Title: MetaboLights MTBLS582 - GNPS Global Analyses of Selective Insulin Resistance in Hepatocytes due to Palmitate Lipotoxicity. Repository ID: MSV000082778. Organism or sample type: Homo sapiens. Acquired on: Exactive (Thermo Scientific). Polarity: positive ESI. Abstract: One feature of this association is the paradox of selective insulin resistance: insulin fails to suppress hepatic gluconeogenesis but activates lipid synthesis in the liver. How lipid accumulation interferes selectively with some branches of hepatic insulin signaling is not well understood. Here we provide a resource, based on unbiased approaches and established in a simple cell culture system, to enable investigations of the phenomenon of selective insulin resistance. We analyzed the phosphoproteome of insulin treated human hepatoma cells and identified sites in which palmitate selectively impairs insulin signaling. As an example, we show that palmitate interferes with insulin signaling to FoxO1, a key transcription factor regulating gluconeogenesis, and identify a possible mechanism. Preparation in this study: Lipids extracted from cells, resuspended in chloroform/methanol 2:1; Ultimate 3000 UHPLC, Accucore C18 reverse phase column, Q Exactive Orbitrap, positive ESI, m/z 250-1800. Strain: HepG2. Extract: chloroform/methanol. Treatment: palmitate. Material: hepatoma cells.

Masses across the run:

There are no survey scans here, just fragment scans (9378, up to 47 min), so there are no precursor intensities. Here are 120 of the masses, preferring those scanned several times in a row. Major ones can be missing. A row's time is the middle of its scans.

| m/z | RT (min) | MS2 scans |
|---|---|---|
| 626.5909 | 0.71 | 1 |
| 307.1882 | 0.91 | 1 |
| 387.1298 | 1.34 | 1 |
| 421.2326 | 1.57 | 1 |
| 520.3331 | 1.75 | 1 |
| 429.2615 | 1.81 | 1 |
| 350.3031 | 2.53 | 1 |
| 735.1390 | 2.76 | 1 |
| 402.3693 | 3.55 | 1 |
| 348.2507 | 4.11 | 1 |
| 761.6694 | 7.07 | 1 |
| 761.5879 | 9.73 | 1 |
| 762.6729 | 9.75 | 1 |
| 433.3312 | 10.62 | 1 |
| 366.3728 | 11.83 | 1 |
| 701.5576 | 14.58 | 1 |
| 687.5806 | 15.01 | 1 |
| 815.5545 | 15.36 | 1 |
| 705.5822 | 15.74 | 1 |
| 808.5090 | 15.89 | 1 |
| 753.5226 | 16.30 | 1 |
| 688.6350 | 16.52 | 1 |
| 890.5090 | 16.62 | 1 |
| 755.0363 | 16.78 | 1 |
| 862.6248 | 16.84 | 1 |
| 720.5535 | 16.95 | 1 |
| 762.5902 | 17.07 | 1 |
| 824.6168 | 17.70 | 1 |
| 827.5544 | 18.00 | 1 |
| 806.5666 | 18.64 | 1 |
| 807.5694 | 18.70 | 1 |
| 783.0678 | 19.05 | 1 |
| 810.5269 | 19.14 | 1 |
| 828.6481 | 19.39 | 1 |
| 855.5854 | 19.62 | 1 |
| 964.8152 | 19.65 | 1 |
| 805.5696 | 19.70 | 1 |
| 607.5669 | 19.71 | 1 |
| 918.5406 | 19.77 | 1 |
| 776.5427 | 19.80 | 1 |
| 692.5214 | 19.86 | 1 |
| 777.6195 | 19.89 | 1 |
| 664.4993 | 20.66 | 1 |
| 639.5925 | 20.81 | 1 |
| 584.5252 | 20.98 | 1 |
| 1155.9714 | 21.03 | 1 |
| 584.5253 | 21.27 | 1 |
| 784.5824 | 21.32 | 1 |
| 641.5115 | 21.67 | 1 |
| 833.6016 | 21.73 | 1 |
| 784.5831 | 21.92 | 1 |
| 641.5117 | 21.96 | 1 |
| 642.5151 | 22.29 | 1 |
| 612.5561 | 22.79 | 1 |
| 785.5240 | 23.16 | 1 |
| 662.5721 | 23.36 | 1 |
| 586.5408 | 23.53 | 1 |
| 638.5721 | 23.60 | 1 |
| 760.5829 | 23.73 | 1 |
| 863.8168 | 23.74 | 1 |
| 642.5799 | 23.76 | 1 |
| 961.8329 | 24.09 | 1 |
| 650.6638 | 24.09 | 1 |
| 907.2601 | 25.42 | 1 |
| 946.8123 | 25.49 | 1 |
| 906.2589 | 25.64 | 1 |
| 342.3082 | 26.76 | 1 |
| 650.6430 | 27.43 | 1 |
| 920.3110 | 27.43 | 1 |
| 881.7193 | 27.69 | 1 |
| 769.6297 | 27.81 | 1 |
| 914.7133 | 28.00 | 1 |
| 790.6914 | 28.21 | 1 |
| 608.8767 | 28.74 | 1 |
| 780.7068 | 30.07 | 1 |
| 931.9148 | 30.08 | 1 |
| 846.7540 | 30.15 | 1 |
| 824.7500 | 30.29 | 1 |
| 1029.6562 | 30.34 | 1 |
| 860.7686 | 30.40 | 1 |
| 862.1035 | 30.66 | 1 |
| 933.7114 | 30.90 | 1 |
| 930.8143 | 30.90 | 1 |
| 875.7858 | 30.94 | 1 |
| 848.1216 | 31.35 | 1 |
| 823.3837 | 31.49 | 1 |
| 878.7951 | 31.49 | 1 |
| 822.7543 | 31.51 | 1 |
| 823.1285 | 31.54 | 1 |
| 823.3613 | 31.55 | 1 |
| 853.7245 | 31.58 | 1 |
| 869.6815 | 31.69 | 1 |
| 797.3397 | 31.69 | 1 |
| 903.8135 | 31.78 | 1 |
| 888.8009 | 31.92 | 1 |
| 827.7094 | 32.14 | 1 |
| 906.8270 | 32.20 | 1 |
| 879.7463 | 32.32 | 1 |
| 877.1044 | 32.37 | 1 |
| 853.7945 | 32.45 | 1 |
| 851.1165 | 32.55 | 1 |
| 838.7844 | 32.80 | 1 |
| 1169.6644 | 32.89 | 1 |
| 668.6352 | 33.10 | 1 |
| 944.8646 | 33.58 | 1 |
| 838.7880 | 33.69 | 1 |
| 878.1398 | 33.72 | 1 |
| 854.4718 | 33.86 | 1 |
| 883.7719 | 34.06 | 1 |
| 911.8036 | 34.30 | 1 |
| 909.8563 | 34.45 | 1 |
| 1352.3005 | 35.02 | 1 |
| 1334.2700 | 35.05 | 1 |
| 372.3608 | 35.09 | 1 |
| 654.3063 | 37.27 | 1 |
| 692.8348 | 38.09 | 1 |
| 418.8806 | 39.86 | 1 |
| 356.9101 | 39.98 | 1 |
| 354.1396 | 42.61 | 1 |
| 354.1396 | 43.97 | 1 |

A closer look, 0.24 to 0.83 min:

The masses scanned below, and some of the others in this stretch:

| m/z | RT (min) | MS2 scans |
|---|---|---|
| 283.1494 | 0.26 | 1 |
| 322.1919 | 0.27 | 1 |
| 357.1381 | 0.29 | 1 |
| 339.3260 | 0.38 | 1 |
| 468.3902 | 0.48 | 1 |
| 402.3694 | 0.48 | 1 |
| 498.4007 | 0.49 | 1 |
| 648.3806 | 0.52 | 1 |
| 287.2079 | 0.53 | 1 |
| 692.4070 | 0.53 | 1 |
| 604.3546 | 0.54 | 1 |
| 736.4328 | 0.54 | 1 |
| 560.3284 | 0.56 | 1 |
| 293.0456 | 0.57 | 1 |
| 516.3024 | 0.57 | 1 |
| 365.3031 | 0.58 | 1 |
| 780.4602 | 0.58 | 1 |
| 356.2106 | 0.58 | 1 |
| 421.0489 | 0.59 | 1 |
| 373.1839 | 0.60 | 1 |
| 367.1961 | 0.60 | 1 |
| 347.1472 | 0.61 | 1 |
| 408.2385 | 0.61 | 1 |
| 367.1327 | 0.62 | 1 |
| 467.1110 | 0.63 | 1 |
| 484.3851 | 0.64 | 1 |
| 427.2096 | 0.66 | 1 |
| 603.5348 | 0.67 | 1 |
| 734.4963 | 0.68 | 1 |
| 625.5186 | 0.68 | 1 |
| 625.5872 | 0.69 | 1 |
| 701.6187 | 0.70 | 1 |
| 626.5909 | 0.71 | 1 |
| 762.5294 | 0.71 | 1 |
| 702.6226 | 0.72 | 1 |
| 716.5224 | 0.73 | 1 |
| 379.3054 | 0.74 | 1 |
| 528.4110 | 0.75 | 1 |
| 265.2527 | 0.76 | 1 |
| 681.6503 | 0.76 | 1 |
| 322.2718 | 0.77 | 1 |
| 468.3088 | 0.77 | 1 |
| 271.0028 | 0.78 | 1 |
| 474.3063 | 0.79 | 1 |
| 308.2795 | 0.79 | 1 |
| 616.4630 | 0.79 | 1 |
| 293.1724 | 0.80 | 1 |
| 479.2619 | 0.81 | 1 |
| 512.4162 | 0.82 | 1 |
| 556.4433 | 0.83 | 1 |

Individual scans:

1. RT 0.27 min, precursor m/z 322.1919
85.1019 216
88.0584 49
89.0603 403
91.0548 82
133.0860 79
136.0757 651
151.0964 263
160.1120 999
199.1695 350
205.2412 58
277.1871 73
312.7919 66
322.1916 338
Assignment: Small ions: 91.0548 C7H7+, 89.0603 C4H9O2+, 85.1019 C6H13+.

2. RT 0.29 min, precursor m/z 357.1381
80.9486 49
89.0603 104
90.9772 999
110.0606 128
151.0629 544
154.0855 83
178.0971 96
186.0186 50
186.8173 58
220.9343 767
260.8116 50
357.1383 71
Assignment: Small ions: 110.0606 C6H8NO+, 89.0603 C4H9O2+.

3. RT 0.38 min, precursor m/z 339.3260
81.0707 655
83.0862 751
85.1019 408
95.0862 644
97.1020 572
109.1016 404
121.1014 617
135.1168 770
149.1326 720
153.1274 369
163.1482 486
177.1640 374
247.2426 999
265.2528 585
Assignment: The ion is C22H43O2+.
Peaks:
  81.0707 C6H9+
  83.0862 C6H11+
  85.1019 C6H13+
  95.0862 C7H11+
  97.1020 C7H13+
  109.1016 C8H13+
  121.1014 C9H13+
  135.1168 C10H15+
  149.1326 C11H17+
  153.1274 C10H17O+
  163.1482 C12H19+
  177.1640 C13H21+
  265.2528 C18H33O+

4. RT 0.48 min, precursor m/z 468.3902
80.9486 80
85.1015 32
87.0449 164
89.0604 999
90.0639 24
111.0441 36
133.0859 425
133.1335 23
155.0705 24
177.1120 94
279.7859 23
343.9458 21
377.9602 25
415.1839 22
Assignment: C24H54NO7+; most likely C24H50O7 as [M+NH4]+. No structure assigned.
Possible structures for C24H50O7 [M+NH4]+ (probability):
  Hexaethylene glycol monododecyl ether, CCCCCCCCCCCCOCCOCCOCCOCCOCCOCCO: 0.15
  CCCCCCCCCCC(C)OCCOCCOCCOCCOCCOCCO (in silico): 0.05
  CCCCCCCC(CCCC)OCCOCCOCCOCCOCCOCCO: 0.04
  something else: 0.76
Peaks:
  87.0449 C4H7O2+

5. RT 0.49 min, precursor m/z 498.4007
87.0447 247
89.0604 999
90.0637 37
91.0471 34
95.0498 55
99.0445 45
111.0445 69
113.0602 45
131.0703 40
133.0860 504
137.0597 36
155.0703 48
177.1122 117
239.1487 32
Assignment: [M+NH4]+ of C25H52O8; a weak lead is CCCCCCCCCCCOCCOCCOCCOCCOCCOCCOCCO or something close to it.
Peaks:
  87.0447 C4H7O2+
  89.0604 C4H9O2+
  95.0498 C6H7O+
  99.0445 C5H7O2+
  111.0445 C6H7O2+
  113.0602 C6H9O2+
  131.0703 C6H11O3+
  133.0860 C6H13O3+
  155.0703 C8H11O3+
  177.1122 C8H17O4+

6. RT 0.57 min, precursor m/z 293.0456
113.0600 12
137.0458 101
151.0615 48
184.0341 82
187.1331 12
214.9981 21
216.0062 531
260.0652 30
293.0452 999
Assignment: Tentative composition C18H13S2+.
Possible structures for C18H13S2 [M]+ (probability):
  5-phenylthianthren-5-ium, c1ccc([S+]2c3ccccc3Sc3ccccc32)cc1: 0.19
  something else: 0.81
Peaks:
  184.0341 C12H8S+•
  216.0062 C12H8S2+•
  293.0452 C18H13S2+ (precursor)

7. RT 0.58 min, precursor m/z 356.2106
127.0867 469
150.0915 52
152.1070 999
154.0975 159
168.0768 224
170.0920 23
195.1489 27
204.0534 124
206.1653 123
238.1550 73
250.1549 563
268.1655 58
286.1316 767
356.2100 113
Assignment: Small ions: 168.0768 C7H10N3O2+, 150.0915 C9H12NO+, 127.0867 C6H11N2O+.

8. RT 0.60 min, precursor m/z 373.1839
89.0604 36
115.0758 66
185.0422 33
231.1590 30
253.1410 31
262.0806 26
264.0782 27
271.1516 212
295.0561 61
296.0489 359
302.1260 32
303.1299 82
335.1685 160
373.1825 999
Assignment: Small ions: 115.0758 C6H11O2+, 89.0604 C4H9O2+.

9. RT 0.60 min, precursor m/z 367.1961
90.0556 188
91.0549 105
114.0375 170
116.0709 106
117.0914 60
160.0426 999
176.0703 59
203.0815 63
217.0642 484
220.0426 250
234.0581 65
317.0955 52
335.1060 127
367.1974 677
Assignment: Small ions: 117.0914 C6H13O2+, 116.0709 C5H10NO2+, 91.0549 C7H7+, 90.0556 C3H8NO2+.

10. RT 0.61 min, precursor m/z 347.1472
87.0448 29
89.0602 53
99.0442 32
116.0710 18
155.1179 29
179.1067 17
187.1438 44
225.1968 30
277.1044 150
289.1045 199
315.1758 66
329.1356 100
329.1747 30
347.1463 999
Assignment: Small ions: 116.0710 C5H10NO2+, 99.0442 C5H7O2+, 89.0602 C4H9O2+, 87.0448 C4H7O2+.

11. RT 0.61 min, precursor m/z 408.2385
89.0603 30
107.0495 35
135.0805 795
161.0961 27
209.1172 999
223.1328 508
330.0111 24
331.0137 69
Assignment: Tentatively COCC(O)COc1ccc(C(C)(C)c2ccc(OCC(O)CO)cc2)cc1 (C22H30O6, [M+NH4]+).
Possible structures for C22H30O6 [M+NH4]+ (probability):
  COCC(O)COc1ccc(C(C)(C)c2ccc(OCC(O)CO)cc2)cc1: 0.61
  COC(CO)COc1ccc(C(C)(C)c2ccc(OCC(O)CO)cc2)cc1: 0.05
  something else: 0.34
Peaks:
  135.0805 C9H11O+
  209.1172 C12H17O3+

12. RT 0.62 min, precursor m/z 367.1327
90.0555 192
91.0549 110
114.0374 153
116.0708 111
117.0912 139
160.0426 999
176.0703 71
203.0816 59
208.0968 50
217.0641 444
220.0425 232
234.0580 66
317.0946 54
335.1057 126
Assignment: Likely COC(=O)C(NC(=O)Cc1ccccc1)C1NC(C(=O)O)C(C)(C)S1 (C17H22N2O5S, [M+H]+).
Possible structures for C17H22N2O5S [M+H]+ (probability):
  COC(=O)C(NC(=O)Cc1ccccc1)C1NC(C(=O)O)C(C)(C)S1: 0.71
  something else: 0.29
Peaks:
  90.0555 C3H8NO2+
  91.0549 C7H7+ benzyl/tropylium
  114.0374 C5H8NS+
  116.0708 C5H10NO2+
  117.0912 C6H13O2+
  160.0426 C6H10NO2S+
  176.0703 C10H10NO2+
  203.0816 C11H11N2O2+
  208.0968 C11H14NO3+
  217.0641 C8H13N2O3S+

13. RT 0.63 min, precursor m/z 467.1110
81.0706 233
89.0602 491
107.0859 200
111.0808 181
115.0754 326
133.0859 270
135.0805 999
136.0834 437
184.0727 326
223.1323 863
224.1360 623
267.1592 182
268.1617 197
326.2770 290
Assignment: Small ions: 115.0754 C6H11O2+, 111.0808 C7H11O+, 107.0859 C8H11+, 89.0602 C4H9O2+, 81.0706 C6H9+.

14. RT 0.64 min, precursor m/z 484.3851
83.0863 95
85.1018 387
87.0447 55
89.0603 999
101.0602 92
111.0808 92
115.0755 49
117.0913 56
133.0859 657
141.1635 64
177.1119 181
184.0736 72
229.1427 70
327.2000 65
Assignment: [M+NH4]+ of C24H50O8; a weak lead is CCCCCCCCCCOCCOCCOCCOCCOCCOCCOCCO or something close to it.
Possible structures for C24H50O8 [M+NH4]+ (probability):
  CCCCCCCCCCOCCOCCOCCOCCOCCOCCOCCO: 0.37
  something else: 0.63
Peaks:
  83.0863 C6H11+
  85.1018 C6H13+
  87.0447 C4H7O2+
  89.0603 C4H9O2+
  101.0602 C5H9O2+
  111.0808 C7H11O+
  115.0755 C6H11O2+
  117.0913 C6H13O2+
  133.0859 C6H13O3+
  141.1635 C10H21+
  177.1119 C8H17O4+

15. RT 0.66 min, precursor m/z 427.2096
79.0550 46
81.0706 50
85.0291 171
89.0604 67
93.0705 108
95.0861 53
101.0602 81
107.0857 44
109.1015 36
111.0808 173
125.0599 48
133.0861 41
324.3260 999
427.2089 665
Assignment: Tentative composition C23H32NaO6+. Another ion of the same compound would help confirm this.

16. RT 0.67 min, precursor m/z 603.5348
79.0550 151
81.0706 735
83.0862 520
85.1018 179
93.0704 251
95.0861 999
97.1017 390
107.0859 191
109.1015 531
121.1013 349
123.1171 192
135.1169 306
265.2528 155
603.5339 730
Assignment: Tentative composition C39H71O4+.
Peaks:
  79.0550 C6H7+
  81.0706 C6H9+
  83.0862 C6H11+
  85.1018 C6H13+
  93.0704 C7H9+
  95.0861 C7H11+
  97.1017 C7H13+
  107.0859 C8H11+
  109.1015 C8H13+
  121.1013 C9H13+
  123.1171 C9H15+
  135.1169 C10H15+
  265.2528 C18H33O+
  603.5339 C39H71O4+ (precursor)

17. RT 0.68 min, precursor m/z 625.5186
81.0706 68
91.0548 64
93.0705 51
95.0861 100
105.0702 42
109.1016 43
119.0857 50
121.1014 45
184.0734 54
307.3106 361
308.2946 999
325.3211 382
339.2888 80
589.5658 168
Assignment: Tentative composition C41H69O4+. This scan alone may not settle the call. Much of the strong signal is not assigned to this ion.

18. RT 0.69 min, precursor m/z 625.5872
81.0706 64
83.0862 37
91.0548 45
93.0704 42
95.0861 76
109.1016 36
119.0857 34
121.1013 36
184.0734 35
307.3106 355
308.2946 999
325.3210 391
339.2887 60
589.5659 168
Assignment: The ion is C38H77N2O4+.

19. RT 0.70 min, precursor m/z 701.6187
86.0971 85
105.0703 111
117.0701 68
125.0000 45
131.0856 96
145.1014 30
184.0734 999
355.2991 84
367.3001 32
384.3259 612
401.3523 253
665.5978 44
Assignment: Small ions: 131.0856 C10H11+, 117.0701 C9H9+, 105.0703 C8H9+, 86.0971 C5H12N+.

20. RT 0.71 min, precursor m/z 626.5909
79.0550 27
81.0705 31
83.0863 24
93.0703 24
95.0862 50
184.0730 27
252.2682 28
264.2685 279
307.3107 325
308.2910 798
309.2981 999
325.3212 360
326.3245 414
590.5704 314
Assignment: The ion is C38H77N2O4+. What was isolated is the M+1 isotope of that ion.

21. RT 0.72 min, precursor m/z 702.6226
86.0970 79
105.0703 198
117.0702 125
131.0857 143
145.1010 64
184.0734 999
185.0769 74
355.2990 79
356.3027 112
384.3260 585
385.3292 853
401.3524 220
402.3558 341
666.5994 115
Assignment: Small ions: 131.0857 C10H11+, 117.0702 C9H9+, 105.0703 C8H9+, 86.0970 C5H12N+.

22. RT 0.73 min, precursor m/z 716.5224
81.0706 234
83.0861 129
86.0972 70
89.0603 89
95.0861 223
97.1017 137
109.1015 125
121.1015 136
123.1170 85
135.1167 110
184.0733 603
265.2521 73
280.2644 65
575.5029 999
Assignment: The ion is C39H75NO8P+.
Peaks:
  81.0706 C6H9+
  83.0861 C6H11+
  86.0972 C5H12N+
  95.0861 C7H11+
  97.1017 C7H13+
  109.1015 C8H13+
  121.1015 C9H13+
  123.1170 C9H15+
  135.1167 C10H15+
  184.0733 C5H15NO4P+
  280.2644 C18H34NO+

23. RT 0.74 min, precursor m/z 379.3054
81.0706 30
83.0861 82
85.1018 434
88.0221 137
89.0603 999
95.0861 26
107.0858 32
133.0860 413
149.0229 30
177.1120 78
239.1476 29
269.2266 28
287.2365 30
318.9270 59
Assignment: [M+H]+ of C20H42O6; a weak lead is 2-[2-[2-[2-(2-decoxyethoxy)ethoxy]ethoxy]ethoxy]ethanol, CCCCCCCCCCOCCOCCOCCOCCOCCO or something close to it.
Possible structures for C20H42O6 [M+H]+ (probability):
  2-[2-[2-[2-(2-decoxyethoxy)ethoxy]ethoxy]ethoxy]ethanol, CCCCCCCCCCOCCOCCOCCOCCOCCO: 0.37
  CCCCCCC(C)CCOCCOCCOCCOCCOCCO: 0.06
  something else: 0.57
Peaks:
  83.0861 C6H11+
  85.1018 C6H13+
  89.0603 C4H9O2+
  133.0860 C6H13O3+
  177.1120 C8H17O4+

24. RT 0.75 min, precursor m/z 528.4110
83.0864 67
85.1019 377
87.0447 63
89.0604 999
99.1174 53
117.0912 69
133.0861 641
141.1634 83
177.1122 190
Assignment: [M+NH4]+ of C26H54O9; a weak lead is CCCCCCCCCCOCCOCCOCCOCCOCCOCCOCCOCCO or something close to it.
Possible structures for C26H54O9 [M+NH4]+ (probability):
  CCCCCCCCCCOCCOCCOCCOCCOCCOCCOCCOCCO: 0.47
  CC(C)CCCCCCCOCCOCCOCCOCCOCCOCCOCCOCCO: 0.08
  CCCCCC(CCC)COCCOCCOCCOCCOCCOCCOCCOCCO: 0.04
  something else: 0.41
Peaks:
  83.0864 C6H11+
  85.1019 C6H13+
  87.0447 C4H7O2+
  89.0604 C4H9O2+
  99.1174 C7H15+
  117.0912 C6H13O2+
  133.0861 C6H13O3+
  141.1634 C10H21+
  177.1122 C8H17O4+

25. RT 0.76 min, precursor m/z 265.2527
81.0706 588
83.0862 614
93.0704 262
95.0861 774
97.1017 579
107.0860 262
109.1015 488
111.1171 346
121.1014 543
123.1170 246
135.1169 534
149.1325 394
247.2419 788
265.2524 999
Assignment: The ion is C18H33O+.
Peaks:
  81.0706 C6H9+
  83.0862 C6H11+
  93.0704 C7H9+
  95.0861 C7H11+
  97.1017 C7H13+
  107.0860 C8H11+
  109.1015 C8H13+
  111.1171 C8H15+
  121.1014 C9H13+
  123.1170 C9H15+
  135.1169 C10H15+
  149.1325 C11H17+
  265.2524 C18H33O+ (precursor)

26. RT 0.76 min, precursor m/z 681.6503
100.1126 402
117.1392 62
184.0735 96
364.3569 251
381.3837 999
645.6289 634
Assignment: The ion is C42H85N2O4+.

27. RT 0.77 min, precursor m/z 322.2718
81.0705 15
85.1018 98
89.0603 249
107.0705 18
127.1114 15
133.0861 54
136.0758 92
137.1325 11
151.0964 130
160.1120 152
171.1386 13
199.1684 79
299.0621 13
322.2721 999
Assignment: [M+Na]+ of C18H37NO2; a weak lead is Palmitoylethanolamide, CCCCCCCCCCCCCCCC(=O)NCCO or something close to it. Another ion of the same compound would help confirm this.
Peaks:
  81.0705 C6H9+
  85.1018 C6H13+
  127.1114 C8H15O+
  137.1325 C10H17+
  171.1386 C10H19O2+
  322.2721 C18H37NNaO2+ (precursor)

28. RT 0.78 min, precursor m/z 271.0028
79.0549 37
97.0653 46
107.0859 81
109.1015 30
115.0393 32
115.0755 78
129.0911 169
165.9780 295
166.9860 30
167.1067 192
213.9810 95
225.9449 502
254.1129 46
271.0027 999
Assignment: Neutral losses: C2H7N to 225.9449. Small ions: 79.0549 C6H7+.

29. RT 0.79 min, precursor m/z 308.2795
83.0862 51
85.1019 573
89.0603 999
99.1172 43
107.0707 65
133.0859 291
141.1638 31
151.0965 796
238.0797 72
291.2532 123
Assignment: [M+NH4]+ of C16H34O4; a weak lead is 2-[2-(2-decoxyethoxy)ethoxy]ethanol, CCCCCCCCCCOCCOCCOCCO or something close to it.
Possible structures for C16H34O4 [M+NH4]+ (probability):
  2-[2-(2-decoxyethoxy)ethoxy]ethanol, CCCCCCCCCCOCCOCCOCCO: 0.44
  2-[2-[2-(8-methylnonoxy)ethoxy]ethoxy]ethanol, CC(C)CCCCCCCOCCOCCOCCO: 0.11
  something else: 0.45
Peaks:
  83.0862 C6H11+
  85.1019 C6H13+
  99.1172 C7H15+
  107.0707 C4H11O3+
  151.0965 C6H15O4+
  291.2532 C16H35O4+

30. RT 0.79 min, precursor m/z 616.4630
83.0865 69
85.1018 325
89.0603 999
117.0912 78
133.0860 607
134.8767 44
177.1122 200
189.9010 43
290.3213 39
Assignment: [M+NH4]+ of C30H62O11; a weak lead is CCCCCCCCCCOCCOCCOCCOCCOCCOCCOCCOCCOCCOCCO or something close to it.
Possible structures for C30H62O11 [M+NH4]+ (probability):
  CCCCCCCCCCOCCOCCOCCOCCOCCOCCOCCOCCOCCOCCO: 0.37
  something else: 0.63
Peaks:
  83.0865 C6H11+
  85.1018 C6H13+
  89.0603 C4H9O2+
  117.0912 C6H13O2+
  133.0860 C6H13O3+
  177.1122 C8H17O4+

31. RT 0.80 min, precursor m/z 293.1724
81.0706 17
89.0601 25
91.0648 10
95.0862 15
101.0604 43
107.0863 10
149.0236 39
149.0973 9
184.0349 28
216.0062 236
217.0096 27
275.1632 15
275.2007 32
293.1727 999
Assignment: Tentative composition C15H26NaO4+. The call may need more than this one scan.

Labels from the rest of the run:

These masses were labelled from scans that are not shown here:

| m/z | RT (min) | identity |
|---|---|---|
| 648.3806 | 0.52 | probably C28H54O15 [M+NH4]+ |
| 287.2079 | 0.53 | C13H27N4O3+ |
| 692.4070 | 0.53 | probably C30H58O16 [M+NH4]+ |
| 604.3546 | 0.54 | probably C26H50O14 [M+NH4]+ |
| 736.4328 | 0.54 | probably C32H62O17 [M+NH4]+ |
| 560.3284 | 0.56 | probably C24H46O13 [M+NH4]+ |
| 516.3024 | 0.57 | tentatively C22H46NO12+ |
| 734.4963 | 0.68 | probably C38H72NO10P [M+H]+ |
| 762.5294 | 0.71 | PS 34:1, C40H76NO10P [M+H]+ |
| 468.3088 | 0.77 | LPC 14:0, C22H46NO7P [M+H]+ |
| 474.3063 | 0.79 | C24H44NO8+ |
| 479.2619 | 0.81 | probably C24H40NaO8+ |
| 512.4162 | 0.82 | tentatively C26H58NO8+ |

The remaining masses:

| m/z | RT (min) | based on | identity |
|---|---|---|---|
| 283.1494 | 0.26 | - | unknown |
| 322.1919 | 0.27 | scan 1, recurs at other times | unknown (perhaps background, or a peak's tail) |
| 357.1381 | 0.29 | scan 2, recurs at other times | unknown (perhaps background, or a peak's tail) |
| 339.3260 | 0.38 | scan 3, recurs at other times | C22H43O2+ (perhaps background, or a peak's tail) |
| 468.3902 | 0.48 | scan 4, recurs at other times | probably C24H50O7 [M+NH4]+ (perhaps background, or a peak's tail) |
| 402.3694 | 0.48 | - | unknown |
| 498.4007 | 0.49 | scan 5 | tentatively CCCCCCCCCCCOCCOCCOCCOCCOCCOCCOCCO or an isomer, C25H52O8 [M+NH4]+, usually a lab contaminant |
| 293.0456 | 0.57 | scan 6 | tentatively C18H13S2+ |
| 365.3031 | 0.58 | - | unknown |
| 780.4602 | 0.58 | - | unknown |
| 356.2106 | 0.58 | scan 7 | unknown |
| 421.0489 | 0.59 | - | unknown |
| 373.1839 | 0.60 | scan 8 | unknown |
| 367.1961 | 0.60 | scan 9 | unknown |
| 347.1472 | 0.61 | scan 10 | unknown |
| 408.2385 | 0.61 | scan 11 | tentatively COCC(O)COc1ccc(C(C)(C)c2ccc(OCC(O)CO)cc2)cc1, C22H30O6 [M+NH4]+, usually a lab contaminant |
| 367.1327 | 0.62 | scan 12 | likely COC(=O)C(NC(=O)Cc1ccccc1)C1NC(C(=O)O)C(C)(C)S1, C17H22N2O5S [M+H]+ |
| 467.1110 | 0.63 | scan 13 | unknown |
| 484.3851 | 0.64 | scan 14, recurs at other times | tentatively CCCCCCCCCCOCCOCCOCCOCCOCCOCCOCCO or an isomer, C24H50O8 [M+NH4]+, usually a lab contaminant (perhaps background, or a peak's tail) |
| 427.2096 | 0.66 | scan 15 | tentatively C23H32NaO6+ |
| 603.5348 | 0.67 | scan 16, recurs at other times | tentatively C39H71O4+ (perhaps background, or a peak's tail) |
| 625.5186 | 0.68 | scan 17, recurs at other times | tentatively C41H69O4+ (the spectrum may be mixed) (perhaps background, or a peak's tail) |
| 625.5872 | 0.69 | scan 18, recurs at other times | probably C38H77N2O4+ (perhaps background, or a peak's tail) |
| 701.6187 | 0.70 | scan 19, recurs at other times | unknown (perhaps background, or a peak's tail) |
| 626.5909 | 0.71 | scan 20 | perhaps an isotope peak of C38H77N2O4+ |
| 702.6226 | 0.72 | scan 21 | unknown |
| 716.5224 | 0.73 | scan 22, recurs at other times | C39H75NO8P+ (perhaps background, or a peak's tail) |
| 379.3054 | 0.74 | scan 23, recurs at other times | tentatively 2-[2-[2-[2-(2-decoxyethoxy)ethoxy]ethoxy]ethoxy]ethanol or an isomer, C20H42O6 [M+H]+, usually a lab contaminant (perhaps background, or a peak's tail) |
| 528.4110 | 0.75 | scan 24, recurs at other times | tentatively CCCCCCCCCCOCCOCCOCCOCCOCCOCCOCCOCCO or an isomer, C26H54O9 [M+NH4]+, usually a lab contaminant (perhaps background, or a peak's tail) |
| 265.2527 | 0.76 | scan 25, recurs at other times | C18H33O+ (perhaps background, or a peak's tail) |
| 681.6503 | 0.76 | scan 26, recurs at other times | probably C42H85N2O4+ (perhaps background, or a peak's tail) |
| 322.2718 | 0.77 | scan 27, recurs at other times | tentatively Palmitoylethanolamide or an isomer, C18H37NO2 [M+Na]+ (perhaps background, or a peak's tail) |
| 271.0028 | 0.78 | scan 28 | unknown |
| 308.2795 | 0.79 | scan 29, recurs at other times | tentatively 2-[2-(2-decoxyethoxy)ethoxy]ethanol or an isomer, C16H34O4 [M+NH4]+, usually a lab contaminant (perhaps background, or a peak's tail) |
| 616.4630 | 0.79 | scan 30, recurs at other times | tentatively CCCCCCCCCCOCCOCCOCCOCCOCCOCCOCCOCCOCCOCCO or an isomer, C30H62O11 [M+NH4]+, usually a lab contaminant (perhaps background, or a peak's tail) |
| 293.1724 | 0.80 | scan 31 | tentatively C15H26NaO4+ |
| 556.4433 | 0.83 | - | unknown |